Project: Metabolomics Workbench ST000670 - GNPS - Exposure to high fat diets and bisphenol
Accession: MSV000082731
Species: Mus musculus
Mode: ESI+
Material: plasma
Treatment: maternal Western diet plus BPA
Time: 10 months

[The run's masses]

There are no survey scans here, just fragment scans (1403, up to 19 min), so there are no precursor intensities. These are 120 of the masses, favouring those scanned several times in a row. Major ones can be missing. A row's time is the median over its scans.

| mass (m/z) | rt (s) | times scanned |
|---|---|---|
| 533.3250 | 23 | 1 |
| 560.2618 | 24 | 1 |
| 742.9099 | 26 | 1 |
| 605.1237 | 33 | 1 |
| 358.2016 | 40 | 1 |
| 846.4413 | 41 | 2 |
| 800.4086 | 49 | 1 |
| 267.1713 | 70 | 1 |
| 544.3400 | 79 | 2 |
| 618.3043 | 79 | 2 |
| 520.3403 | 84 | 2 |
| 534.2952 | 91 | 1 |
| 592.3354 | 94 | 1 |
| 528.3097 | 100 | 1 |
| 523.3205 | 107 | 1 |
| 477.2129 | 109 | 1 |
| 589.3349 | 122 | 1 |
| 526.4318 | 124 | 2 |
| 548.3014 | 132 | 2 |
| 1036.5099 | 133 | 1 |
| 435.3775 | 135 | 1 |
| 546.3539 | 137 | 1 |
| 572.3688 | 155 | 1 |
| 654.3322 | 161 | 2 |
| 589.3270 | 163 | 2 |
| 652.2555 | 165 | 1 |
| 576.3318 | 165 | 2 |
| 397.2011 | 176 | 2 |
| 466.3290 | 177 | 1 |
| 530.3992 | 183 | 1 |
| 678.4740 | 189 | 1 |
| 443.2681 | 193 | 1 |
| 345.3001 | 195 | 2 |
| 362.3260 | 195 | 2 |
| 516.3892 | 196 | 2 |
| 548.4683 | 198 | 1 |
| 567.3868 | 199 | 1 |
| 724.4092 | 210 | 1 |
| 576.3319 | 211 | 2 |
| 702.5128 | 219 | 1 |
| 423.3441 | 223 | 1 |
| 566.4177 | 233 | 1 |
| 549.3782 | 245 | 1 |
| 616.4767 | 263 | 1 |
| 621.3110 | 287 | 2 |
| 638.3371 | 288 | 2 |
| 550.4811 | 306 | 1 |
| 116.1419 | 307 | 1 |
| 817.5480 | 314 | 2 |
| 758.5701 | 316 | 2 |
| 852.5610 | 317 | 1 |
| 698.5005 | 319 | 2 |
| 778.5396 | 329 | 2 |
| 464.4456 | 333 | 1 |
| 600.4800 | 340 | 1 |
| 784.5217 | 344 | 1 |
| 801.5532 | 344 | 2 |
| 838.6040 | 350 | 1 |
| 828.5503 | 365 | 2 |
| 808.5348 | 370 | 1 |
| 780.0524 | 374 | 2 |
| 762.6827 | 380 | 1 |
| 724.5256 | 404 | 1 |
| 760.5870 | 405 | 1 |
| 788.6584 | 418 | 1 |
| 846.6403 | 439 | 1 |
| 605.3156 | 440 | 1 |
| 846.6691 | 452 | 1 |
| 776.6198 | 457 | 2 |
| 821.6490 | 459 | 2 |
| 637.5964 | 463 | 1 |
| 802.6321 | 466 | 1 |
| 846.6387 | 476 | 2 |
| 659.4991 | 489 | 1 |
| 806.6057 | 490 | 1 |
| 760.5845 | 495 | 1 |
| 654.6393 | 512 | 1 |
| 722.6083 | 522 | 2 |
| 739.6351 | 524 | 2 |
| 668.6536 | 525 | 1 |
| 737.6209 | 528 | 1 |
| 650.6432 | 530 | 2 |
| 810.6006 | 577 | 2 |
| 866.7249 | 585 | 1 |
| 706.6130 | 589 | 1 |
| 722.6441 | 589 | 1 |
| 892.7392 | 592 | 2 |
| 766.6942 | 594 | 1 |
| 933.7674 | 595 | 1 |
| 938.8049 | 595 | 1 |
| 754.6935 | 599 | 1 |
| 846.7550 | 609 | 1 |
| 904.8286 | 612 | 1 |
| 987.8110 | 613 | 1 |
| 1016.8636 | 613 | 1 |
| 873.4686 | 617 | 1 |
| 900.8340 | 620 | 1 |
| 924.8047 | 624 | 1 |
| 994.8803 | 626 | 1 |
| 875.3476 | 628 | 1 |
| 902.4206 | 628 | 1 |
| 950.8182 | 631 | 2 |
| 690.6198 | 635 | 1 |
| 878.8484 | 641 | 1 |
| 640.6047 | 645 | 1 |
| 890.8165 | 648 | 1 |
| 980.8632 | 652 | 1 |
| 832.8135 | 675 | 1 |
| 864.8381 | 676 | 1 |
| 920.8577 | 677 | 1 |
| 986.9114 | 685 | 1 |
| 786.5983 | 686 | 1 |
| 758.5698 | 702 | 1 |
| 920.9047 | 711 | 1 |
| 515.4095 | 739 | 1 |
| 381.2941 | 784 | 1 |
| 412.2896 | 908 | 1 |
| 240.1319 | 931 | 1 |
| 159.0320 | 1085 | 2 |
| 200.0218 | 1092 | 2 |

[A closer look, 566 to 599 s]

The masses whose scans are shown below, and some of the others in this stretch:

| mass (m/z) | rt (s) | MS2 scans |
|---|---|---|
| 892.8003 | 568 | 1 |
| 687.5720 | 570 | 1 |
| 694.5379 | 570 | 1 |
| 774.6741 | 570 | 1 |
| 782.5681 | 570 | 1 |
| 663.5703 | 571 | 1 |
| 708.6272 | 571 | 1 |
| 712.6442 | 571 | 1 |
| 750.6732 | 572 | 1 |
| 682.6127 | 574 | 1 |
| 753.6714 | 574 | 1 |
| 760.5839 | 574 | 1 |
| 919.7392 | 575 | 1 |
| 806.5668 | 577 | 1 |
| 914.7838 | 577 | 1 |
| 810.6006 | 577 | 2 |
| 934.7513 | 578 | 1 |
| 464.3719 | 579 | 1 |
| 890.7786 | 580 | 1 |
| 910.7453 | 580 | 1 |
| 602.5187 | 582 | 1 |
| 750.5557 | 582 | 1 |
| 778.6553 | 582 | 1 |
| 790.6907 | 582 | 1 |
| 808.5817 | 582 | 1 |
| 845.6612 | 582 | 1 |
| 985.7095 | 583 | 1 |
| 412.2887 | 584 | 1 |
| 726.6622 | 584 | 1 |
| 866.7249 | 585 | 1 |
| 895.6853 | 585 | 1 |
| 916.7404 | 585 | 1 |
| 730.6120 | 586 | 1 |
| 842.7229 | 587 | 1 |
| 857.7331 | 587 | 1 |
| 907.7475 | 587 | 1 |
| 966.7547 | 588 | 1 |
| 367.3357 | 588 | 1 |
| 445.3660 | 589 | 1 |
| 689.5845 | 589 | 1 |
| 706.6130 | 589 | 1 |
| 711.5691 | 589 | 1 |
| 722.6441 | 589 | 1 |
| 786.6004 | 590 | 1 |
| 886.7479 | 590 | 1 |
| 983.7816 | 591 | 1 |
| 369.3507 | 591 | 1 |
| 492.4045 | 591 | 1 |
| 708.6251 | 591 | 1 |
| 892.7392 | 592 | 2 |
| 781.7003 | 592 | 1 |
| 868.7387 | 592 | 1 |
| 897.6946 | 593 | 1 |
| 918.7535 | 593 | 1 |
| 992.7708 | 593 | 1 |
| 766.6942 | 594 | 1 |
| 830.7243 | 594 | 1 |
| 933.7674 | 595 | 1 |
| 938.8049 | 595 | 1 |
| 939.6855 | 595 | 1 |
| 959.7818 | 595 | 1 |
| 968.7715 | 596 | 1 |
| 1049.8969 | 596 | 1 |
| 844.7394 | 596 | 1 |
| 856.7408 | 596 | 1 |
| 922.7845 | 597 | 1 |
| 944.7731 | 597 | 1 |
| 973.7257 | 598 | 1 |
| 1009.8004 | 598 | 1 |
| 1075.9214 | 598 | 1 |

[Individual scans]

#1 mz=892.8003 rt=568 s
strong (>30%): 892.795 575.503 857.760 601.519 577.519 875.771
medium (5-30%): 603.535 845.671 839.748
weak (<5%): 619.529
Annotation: Ion C55H106NO7+, likely [M+NH4]+ of C55H102O7; structure open. (p = 0.99). Likely class: Glycerolipids.
Fragment ions:
- 575.503: C37H67O4+
- 577.519: C37H69O4+
- 603.535: C39H71O4+
- 619.529: C39H71O5+
- 839.748: C55H99O5+ loss of 2 H2O + NH3
- 857.760: C55H101O6+ loss of H2O + NH3
- 875.771: C55H103O7+ loss of NH3
- 892.795: precursor

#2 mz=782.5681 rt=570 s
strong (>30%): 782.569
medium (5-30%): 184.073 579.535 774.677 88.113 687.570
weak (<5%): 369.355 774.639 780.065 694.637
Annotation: Tentative composition C42H82NNaO8P+. Another ion of the same compound would help confirm this. (p = 0.87).
Fragment ions:
- 88.113: C5H14N+
- 782.569: precursor

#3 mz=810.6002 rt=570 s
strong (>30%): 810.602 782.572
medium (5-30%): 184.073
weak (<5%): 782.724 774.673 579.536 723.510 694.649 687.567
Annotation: Fragments are those of a phosphatidylcholine. Mass fits PC 38:4, C46H84NO8P, as [M+H]+.
Fragment ions:
- 184.073: C5H15NO4P+
- 579.536: C37H71O4+
- 782.572: C44H81NO8P+ loss of C2H4
- 810.602: precursor

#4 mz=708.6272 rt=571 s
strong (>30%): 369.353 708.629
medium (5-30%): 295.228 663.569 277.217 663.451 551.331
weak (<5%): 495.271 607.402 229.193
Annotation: Tentatively CCCCCc1oc(CCCCCCCCC(=O)OC2CCC3(C)C(=CCC4C3CCC3(C)C(C(C)CCCC(C)C)CCC43)C2)c(C)c1C or a related isomer (C47H78O3, [M+NH4]+). (p = 0.52). Likely class: Steroids and steroid derivatives.
Fragment ions:
- 277.217: C18H29O2+
- 295.228: C18H31O3+
- 369.353: C27H45+
- 663.569: C45H75O3+ loss of C2H7N
- 708.629: precursor
Ranked candidates for C47H78O3 [M+NH4]+:
- CCCCCc1oc(CCCCCCCCC(=O)OC2CCC3(C)C(=CCC4C3CCC3(C)C(C(C)CCCC(C)C)CCC43)C2)c(C)c1C 0.06
- CCCCCCc1cc(C)c(CCCCCCCCC(=O)OC2CCC3(C)C(=CCC4C3CCC3(C)C(C(C)CCCC(C)C)CCC43)C2)o1 0.06
- CCCc1oc(CCCCCCCCCCC(=O)OC2CCC3(C)C(=CCC4C3CCC3(C)C(C(C)CCCC(C)C)CCC43)C2)c(C)c1C 0.04
- not listed 0.84

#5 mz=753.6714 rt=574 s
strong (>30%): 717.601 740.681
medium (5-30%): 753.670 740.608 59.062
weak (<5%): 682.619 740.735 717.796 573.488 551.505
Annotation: Composition C45H89N2O6+; not identified further. Another ion of the same compound would help confirm this. Some main peaks are unassigned, so the spectrum may be mixed.

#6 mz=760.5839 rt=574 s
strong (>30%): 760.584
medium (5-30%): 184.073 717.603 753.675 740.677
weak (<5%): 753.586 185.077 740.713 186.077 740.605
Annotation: Lipid: PC 34:1 (C42H82NO8P, [M+H]+).
Fragment ions:
- 184.073: C5H15NO4P+
- 760.584: precursor

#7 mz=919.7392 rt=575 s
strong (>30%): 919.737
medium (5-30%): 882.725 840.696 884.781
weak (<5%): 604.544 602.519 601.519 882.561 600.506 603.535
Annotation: Tentative composition C57H100NaO7+. Another ion of the same compound would help confirm this.

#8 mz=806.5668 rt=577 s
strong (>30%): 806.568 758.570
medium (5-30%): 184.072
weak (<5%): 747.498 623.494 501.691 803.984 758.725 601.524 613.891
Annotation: Tentative composition C46H81NO8P+.

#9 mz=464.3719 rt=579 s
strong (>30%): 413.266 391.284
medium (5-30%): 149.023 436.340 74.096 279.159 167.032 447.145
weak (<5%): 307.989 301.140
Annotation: Losses from the precursor: C2H4 to 436.340. Small ions: 74.096 C4H12N+.

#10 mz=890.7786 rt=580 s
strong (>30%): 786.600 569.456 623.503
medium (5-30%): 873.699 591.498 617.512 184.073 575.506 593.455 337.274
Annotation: Tentative composition C55H104NO7+.

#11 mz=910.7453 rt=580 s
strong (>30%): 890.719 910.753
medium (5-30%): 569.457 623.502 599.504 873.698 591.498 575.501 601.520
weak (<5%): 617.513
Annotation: Tentative composition C57H100NO7+. This scan alone may not settle the call.

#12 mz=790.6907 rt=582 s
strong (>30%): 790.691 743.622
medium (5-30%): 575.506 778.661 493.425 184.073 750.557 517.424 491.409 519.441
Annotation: Level 3: TG 46:3 | C49H88O6 | [M+NH4]+.
Fragment ions:
- 491.409: C31H55O4+
- 493.425: C31H57O4+
- 517.424: C33H57O4+
- 519.441: C33H59O4+
- 575.506: C37H67O4+
- 790.691: precursor

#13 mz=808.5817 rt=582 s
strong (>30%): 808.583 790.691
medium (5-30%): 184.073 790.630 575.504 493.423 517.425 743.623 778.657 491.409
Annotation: Composition C44H84NNaO8P+; not identified further. This scan alone may not settle the call.

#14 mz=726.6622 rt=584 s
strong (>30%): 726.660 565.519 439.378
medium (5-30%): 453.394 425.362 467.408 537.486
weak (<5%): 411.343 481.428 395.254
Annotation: Level 3: TG 41:0 | C44H84O6 | [M+NH4]+.
Fragment ions:
- 425.362: C26H49O4+
- 439.378: C27H51O4+
- 453.394: C28H53O4+
- 467.408: C29H55O4+
- 481.428: C30H57O4+
- 537.486: C34H65O4+ loss of C10H23NO2
- 565.519: C36H69O4+ loss of C8H19NO2
- 726.660: precursor

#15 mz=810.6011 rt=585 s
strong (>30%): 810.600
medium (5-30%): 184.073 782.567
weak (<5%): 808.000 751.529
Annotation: Ion C46H85NO8P+, likely [M+H]+ of C46H84NO8P; structure open. (p = 0.89).
Fragment ions:
- 184.073: C5H15NO4P+
- 782.567: C44H81NO8P+ loss of C2H4
- 810.600: precursor

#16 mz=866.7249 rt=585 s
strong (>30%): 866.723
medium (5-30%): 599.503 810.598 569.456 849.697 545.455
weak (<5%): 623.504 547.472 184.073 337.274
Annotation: [M+NH4]+ of TG 52:7, C55H92O6 (rule-based lipid annotation).
Fragment ions:
- 337.274: C21H37O3+
- 545.455: C35H61O4+
- 547.472: C35H63O4+
- 569.456: C37H61O4+
- 599.503: C39H67O4+
- 623.504: C41H67O4+
- 849.697: C55H93O6+ loss of NH3
- 866.723: precursor

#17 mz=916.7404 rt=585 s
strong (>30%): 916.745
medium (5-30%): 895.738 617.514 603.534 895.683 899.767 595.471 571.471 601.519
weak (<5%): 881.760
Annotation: [M+NH4]+ of TG 56:10, C59H94O6 (rule-based lipid annotation).
Fragment ions:
- 571.471: C37H63O4+
- 595.471: C39H63O4+
- 601.519: C39H69O4+
- 603.534: C39H71O4+
- 617.514: C39H69O5+
- 916.745: precursor

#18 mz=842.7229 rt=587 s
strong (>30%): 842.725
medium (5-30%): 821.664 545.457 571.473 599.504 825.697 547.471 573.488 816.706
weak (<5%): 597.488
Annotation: Composition C53H96NO6+; not identified further. (p = 1.00).
Fragment ions:
- 545.457: C35H61O4+
- 547.471: C35H63O4+
- 571.473: C37H63O4+
- 573.488: C37H65O4+
- 597.488: C39H65O4+
- 599.504: C39H67O4+
- 816.706: C51H94NO6+ loss of C2H2
- 825.697: C53H93O6+ loss of NH3
- 842.725: precursor

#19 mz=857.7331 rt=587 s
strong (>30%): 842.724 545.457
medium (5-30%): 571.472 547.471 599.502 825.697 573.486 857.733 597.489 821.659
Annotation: Composition C53H97N2O6+; not identified further. Another ion of the same compound would help confirm this.

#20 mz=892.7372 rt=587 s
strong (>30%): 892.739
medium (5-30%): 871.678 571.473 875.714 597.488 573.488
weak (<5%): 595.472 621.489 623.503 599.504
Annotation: [M+NH4]+ of TG 54:8, C57H94O6 (rule-based lipid annotation).
Fragment ions:
- 571.473: C37H63O4+
- 573.488: C37H65O4+
- 595.472: C39H63O4+
- 597.488: C39H65O4+
- 599.504: C39H67O4+
- 621.489: C41H65O4+
- 623.503: C41H67O4+
- 875.714: C57H95O6+ loss of NH3
- 892.739: precursor

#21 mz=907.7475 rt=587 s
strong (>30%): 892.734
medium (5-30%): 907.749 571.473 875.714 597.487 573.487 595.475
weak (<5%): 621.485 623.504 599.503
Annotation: Tentative composition C57H99N2O6+. Another ion of the same compound would help confirm this.

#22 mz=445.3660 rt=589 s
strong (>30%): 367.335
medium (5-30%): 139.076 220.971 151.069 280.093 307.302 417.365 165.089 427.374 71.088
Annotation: Formula candidates: C29H49O3+ 0.25; C24H49N2O5+ 0.10.

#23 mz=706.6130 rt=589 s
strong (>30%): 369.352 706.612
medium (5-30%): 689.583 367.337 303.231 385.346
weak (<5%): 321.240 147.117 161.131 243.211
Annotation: Lipid CE 20:4;O (C47H76O3, [M+NH4]+); chains and positions are not fixed. (p = 0.98).
Fragment ions:
- 147.117: C11H15+
- 303.231: C20H31O2+
- 367.337: C27H43+
- 369.352: C27H45+
- 385.346: C27H45O+
- 689.583: C47H77O3+ loss of NH3
- 706.612: precursor

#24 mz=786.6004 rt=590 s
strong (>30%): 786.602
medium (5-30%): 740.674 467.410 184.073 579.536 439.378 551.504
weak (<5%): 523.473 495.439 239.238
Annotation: PC 36:2, C44H84NO8P, [M+H]+; phosphatidylcholine by its class-specific fragments.
Fragment ions:
- 184.073: C5H15NO4P+
- 439.378: C27H51O4+
- 467.410: C29H55O4+
- 551.504: C35H67O4+
- 579.536: C37H71O4+
- 786.602: precursor

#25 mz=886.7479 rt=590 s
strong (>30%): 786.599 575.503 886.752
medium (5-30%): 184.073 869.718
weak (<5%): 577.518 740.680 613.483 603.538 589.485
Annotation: Composition C55H100NO7+; not identified further. This scan alone may not settle the call.

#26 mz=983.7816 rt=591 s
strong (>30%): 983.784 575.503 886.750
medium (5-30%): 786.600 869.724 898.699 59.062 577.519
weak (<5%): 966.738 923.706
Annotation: Tentative composition C63H103N2O6+. Another ion of the same compound would help confirm this. (p = 0.62).
Fragment ions:
- 786.600: C51H80NO5+ loss of C12H23NO
- 886.750: C62H96NO2+
- 898.699: C58H92NO6+ loss of C5H11N
- 983.784: precursor

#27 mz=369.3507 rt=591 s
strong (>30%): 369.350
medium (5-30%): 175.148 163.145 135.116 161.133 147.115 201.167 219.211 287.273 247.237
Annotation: Composition C27H45+; not identified further. May be an in-source fragment.

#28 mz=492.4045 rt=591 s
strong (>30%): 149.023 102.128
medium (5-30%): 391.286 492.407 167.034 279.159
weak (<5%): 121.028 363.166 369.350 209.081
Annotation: Tentative composition C30H54NO4+. This scan alone may not settle the call. (p = 0.72).
Fragment ions:
- 102.128: C6H16N+
- 149.023: C8H5O3+
- 167.034: C8H7O4+
- 279.159: C16H23O4+
- 391.286: C24H39O4+ loss of C6H15N
- 492.407: precursor

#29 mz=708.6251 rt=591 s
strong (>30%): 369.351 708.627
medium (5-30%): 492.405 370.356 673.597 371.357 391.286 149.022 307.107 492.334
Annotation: Tentative composition C47H82NO3+. (p = 0.77). Likely class: Steroids and steroid derivatives.
Fragment ions:
- 369.351: C27H45+
- 673.597: C47H77O2+ loss of H2O + NH3
- 708.627: precursor
Ranked candidates for C47H78O3 [M+NH4]+:
- CCCCCC=CCC=CCC=CCC=CCCCC(=O)OC1CC(O)CC2CCC3C4CCC(C(C)CCCC(C)C)C4(C)CCC3C21C 0.11
- not listed 0.89

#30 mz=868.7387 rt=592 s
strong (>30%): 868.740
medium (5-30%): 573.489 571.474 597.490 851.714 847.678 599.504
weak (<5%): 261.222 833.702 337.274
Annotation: [M+NH4]+ of TG 52:6, C55H94O6 (rule-based lipid annotation). Only the total of carbons and double bonds is known.
Fragment ions:
- 261.222: C18H29O+
- 337.274: C21H37O3+
- 571.474: C37H63O4+
- 573.489: C37H65O4+
- 597.490: C39H65O4+
- 599.504: C39H67O4+
- 833.702: C55H93O5+ loss of H2O + NH3
- 851.714: C55H95O6+ loss of NH3
- 868.740: precursor

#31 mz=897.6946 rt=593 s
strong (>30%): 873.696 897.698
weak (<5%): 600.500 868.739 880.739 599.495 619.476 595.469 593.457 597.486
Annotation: Comes out with scan 20, and the two masses fit one molecule, C57H94O6, as [M+NH4]+ there and [M+Na]+ here. That would make the ion C57H94NaO6+.

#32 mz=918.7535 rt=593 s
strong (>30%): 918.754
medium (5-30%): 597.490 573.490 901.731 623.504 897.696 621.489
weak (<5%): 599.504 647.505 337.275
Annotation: [M+NH4]+ of TG 56:9, C59H96O6 (rule-based lipid annotation).
Fragment ions:
- 337.275: C21H37O3+
- 573.490: C37H65O4+
- 597.490: C39H65O4+
- 599.504: C39H67O4+
- 621.489: C41H65O4+
- 623.504: C41H67O4+
- 647.505: C43H67O4+
- 901.731: C59H97O6+ loss of NH3
- 918.754: precursor

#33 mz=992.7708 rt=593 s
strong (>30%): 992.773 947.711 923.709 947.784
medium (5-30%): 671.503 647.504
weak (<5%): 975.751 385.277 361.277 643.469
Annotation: Level 3: TG 62:14 | C65H98O6 | [M+NH4]+.
Fragment ions:
- 647.504: C43H67O4+
- 671.503: C45H67O4+
- 923.709: C61H95O6+ loss of C4H7N
- 947.711: C63H95O6+ loss of C2H7N
- 975.751: C65H99O6+ loss of NH3
- 992.773: precursor

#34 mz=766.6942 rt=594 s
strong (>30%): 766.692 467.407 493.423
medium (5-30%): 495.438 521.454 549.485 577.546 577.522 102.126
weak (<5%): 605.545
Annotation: Composition C47H92NO6+; not identified further. (p = 1.00). Likely class: Glycerolipids.
Fragment ions:
- 467.407: C29H55O4+
- 493.423: C31H57O4+
- 495.438: C31H59O4+
- 521.454: C33H61O4+
- 549.485: C35H65O4+
- 577.522: C37H69O4+ loss of C10H23NO2
- 766.692: precursor

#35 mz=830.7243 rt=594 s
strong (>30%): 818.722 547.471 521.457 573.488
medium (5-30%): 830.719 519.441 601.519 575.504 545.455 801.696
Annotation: Composition C52H96NO6+; not identified further. (p = 0.98). Likely class: Glycerolipids.
Fragment ions:
- 519.441: C33H59O4+
- 521.457: C33H61O4+
- 545.455: C35H61O4+
- 547.471: C35H63O4+
- 573.488: C37H65O4+
- 575.504: C37H67O4+
- 601.519: C39H69O4+
- 801.696: C51H93O6+ loss of CH3N
- 830.719: precursor

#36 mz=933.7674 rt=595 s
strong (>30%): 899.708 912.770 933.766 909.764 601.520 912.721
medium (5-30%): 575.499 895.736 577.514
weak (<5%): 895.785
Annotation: Composition C59H101N2O6+; not identified further. Another ion of the same compound would help confirm this. Some main peaks are unassigned, so the spectrum may be mixed.

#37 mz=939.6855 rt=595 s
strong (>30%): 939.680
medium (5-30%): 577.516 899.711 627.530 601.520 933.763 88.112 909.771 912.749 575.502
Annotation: Comes out with scan 32, and the two masses fit one molecule, C59H96O6, as [M+NH4]+ there and [M+K]+ here. The ion is then C59H96KO6+.
Fragment ions:
- 575.502: C37H67O4+
- 601.520: C39H69O4+
- 627.530: C43H72K+
- 899.711: C59H95O6+ loss of HK
- 939.680: precursor

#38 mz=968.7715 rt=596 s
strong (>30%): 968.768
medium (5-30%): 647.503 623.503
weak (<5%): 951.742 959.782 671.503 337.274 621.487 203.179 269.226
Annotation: Lipid: TG 60:12 (C63H98O6, [M+NH4]+).
Fragment ions:
- 203.179: C15H23+
- 269.226: C20H29+
- 337.274: C21H37O3+
- 621.487: C41H65O4+
- 623.503: C41H67O4+
- 647.503: C43H67O4+
- 671.503: C45H67O4+
- 951.742: C63H99O6+ loss of NH3
- 968.768: precursor

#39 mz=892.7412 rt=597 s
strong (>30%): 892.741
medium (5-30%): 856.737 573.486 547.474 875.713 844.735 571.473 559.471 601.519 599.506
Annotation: Composition C57H98NO6+; not identified further. (p = 0.95). Likely class: Glycerolipids.
Fragment ions:
- 547.474: C35H63O4+
- 559.471: C36H63O4+
- 571.473: C37H63O4+
- 573.486: C37H65O4+
- 599.506: C39H67O4+
- 601.519: C39H69O4+
- 875.713: C57H95O6+ loss of NH3
- 892.741: precursor

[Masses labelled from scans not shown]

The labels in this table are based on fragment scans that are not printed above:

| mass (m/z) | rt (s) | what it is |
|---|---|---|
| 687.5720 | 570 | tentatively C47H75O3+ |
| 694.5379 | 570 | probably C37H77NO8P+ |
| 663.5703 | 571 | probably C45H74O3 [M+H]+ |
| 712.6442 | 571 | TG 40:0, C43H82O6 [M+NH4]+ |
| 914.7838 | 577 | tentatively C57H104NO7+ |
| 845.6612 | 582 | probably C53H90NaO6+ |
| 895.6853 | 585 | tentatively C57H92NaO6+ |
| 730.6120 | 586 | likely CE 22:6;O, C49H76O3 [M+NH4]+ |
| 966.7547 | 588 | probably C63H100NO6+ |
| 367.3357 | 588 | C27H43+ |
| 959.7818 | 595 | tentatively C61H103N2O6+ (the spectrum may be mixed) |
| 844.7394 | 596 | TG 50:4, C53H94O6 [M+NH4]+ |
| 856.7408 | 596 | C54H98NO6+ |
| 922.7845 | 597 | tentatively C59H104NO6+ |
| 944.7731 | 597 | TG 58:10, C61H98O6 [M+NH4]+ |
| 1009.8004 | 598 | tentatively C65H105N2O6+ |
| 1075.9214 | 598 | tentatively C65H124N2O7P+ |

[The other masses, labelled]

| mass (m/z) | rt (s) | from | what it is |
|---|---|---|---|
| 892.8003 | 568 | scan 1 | probably C55H102O7 [M+NH4]+ |
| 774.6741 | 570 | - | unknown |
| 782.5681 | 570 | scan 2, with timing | probably [M+Na]+ of the molecule that gives 760.5839 (PC 34:1) |
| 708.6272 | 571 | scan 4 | tentatively CCCCCc1oc(CCCCCCCCC(=O)OC2CCC3(C)C(=CCC4C3CCC3(C)C(C(C)CCCC(C)C)CCC43)C2)c(C)c1C or an isomer, C47H78O3 [M+NH4]+ |
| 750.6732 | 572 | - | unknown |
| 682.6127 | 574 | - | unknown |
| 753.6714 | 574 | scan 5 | probably C45H89N2O6+ (the spectrum may be mixed) |
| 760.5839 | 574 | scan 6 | PC 34:1, C42H82NO8P [M+H]+ |
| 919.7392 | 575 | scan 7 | tentatively C57H100NaO7+ |
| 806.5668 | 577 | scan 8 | tentatively C46H81NO8P+ |
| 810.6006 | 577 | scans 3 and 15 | PC 38:4, C46H84NO8P [M+H]+ |
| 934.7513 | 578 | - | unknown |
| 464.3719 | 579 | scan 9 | unknown |
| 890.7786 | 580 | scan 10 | tentatively C55H104NO7+ |
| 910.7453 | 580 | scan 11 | tentatively C57H100NO7+ |
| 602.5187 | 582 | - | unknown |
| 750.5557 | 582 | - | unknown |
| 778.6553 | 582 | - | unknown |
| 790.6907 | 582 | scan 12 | TG 46:3, C49H88O6 [M+NH4]+ |
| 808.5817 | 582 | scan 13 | probably C44H84NNaO8P+ |
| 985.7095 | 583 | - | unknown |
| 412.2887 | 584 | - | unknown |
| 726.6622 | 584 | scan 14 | TG 41:0, C44H84O6 [M+NH4]+ |
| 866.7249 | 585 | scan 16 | TG 52:7, C55H92O6 [M+NH4]+ |
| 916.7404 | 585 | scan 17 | TG 56:10, C59H94O6 [M+NH4]+ |
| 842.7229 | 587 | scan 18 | C53H96NO6+ |
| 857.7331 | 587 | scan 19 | probably C53H97N2O6+ |
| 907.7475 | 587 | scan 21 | tentatively C57H99N2O6+ |
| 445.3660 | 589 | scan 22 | unknown |
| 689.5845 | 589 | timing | probably [M+H]+ of the molecule that gives 706.6130 (CE 20:4;O) |
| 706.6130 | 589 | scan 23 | CE 20:4;O, C47H76O3 [M+NH4]+ |
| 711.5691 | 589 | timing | probably [M+Na]+ of the molecule that gives 706.6130 (CE 20:4;O) |
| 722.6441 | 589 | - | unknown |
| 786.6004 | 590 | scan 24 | PC 36:2, C44H84NO8P [M+H]+ |
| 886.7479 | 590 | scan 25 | probably C55H100NO7+ |
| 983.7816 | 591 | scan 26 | tentatively C63H103N2O6+ |
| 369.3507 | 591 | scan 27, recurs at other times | probably C27H45+ (perhaps background, or a peak's tail) |
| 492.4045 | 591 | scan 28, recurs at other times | tentatively C30H54NO4+ (perhaps background, or a peak's tail) |
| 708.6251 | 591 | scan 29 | tentatively C47H82NO3+ |
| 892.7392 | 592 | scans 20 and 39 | TG 54:8, C57H94O6 [M+NH4]+ |
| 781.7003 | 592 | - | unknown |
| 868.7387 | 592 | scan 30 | TG 52:6, C55H94O6 [M+NH4]+ |
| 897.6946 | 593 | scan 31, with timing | probably [M+Na]+ of the molecule that gives 892.7392 (TG 54:8) |
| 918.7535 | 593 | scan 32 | TG 56:9, C59H96O6 [M+NH4]+ |
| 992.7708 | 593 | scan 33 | TG 62:14, C65H98O6 [M+NH4]+ |
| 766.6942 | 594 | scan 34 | C47H92NO6+ |
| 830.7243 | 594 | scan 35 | C52H96NO6+ |
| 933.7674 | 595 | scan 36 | probably C59H101N2O6+ (the spectrum may be mixed) |
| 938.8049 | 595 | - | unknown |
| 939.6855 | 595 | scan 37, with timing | probably [M+K]+ of the molecule that gives 918.7535 (TG 56:9) |
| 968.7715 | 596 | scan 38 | TG 60:12, C63H98O6 [M+NH4]+ |
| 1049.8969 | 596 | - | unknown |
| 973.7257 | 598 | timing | probably [M+Na]+ of the molecule that gives 968.7715 (TG 60:12) |

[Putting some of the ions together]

- At 574 s, 2 masses probably come from one molecule, PC 34:1 (C42H82NO8P): 760.5839 [M+H]+ and 782.5681 [M+Na]+.
- At 589 s, 3 masses probably come from one molecule, CE 20:4;O (C47H76O3): 706.6130 [M+NH4]+, 689.5845 [M+H]+ and 711.5691 [M+Na]+.
- At 592 s, 2 masses probably come from one molecule, TG 54:8 (C57H94O6): 892.7392 [M+NH4]+ and 897.6946 [M+Na]+.
- At 593 s, 2 masses probably come from one molecule, TG 56:9 (C59H96O6): 918.7535 [M+NH4]+ and 939.6855 [M+K]+.
- At 596 s, 2 masses probably come from one molecule, TG 60:12 (C63H98O6): 968.7715 [M+NH4]+ and 973.7257 [M+Na]+.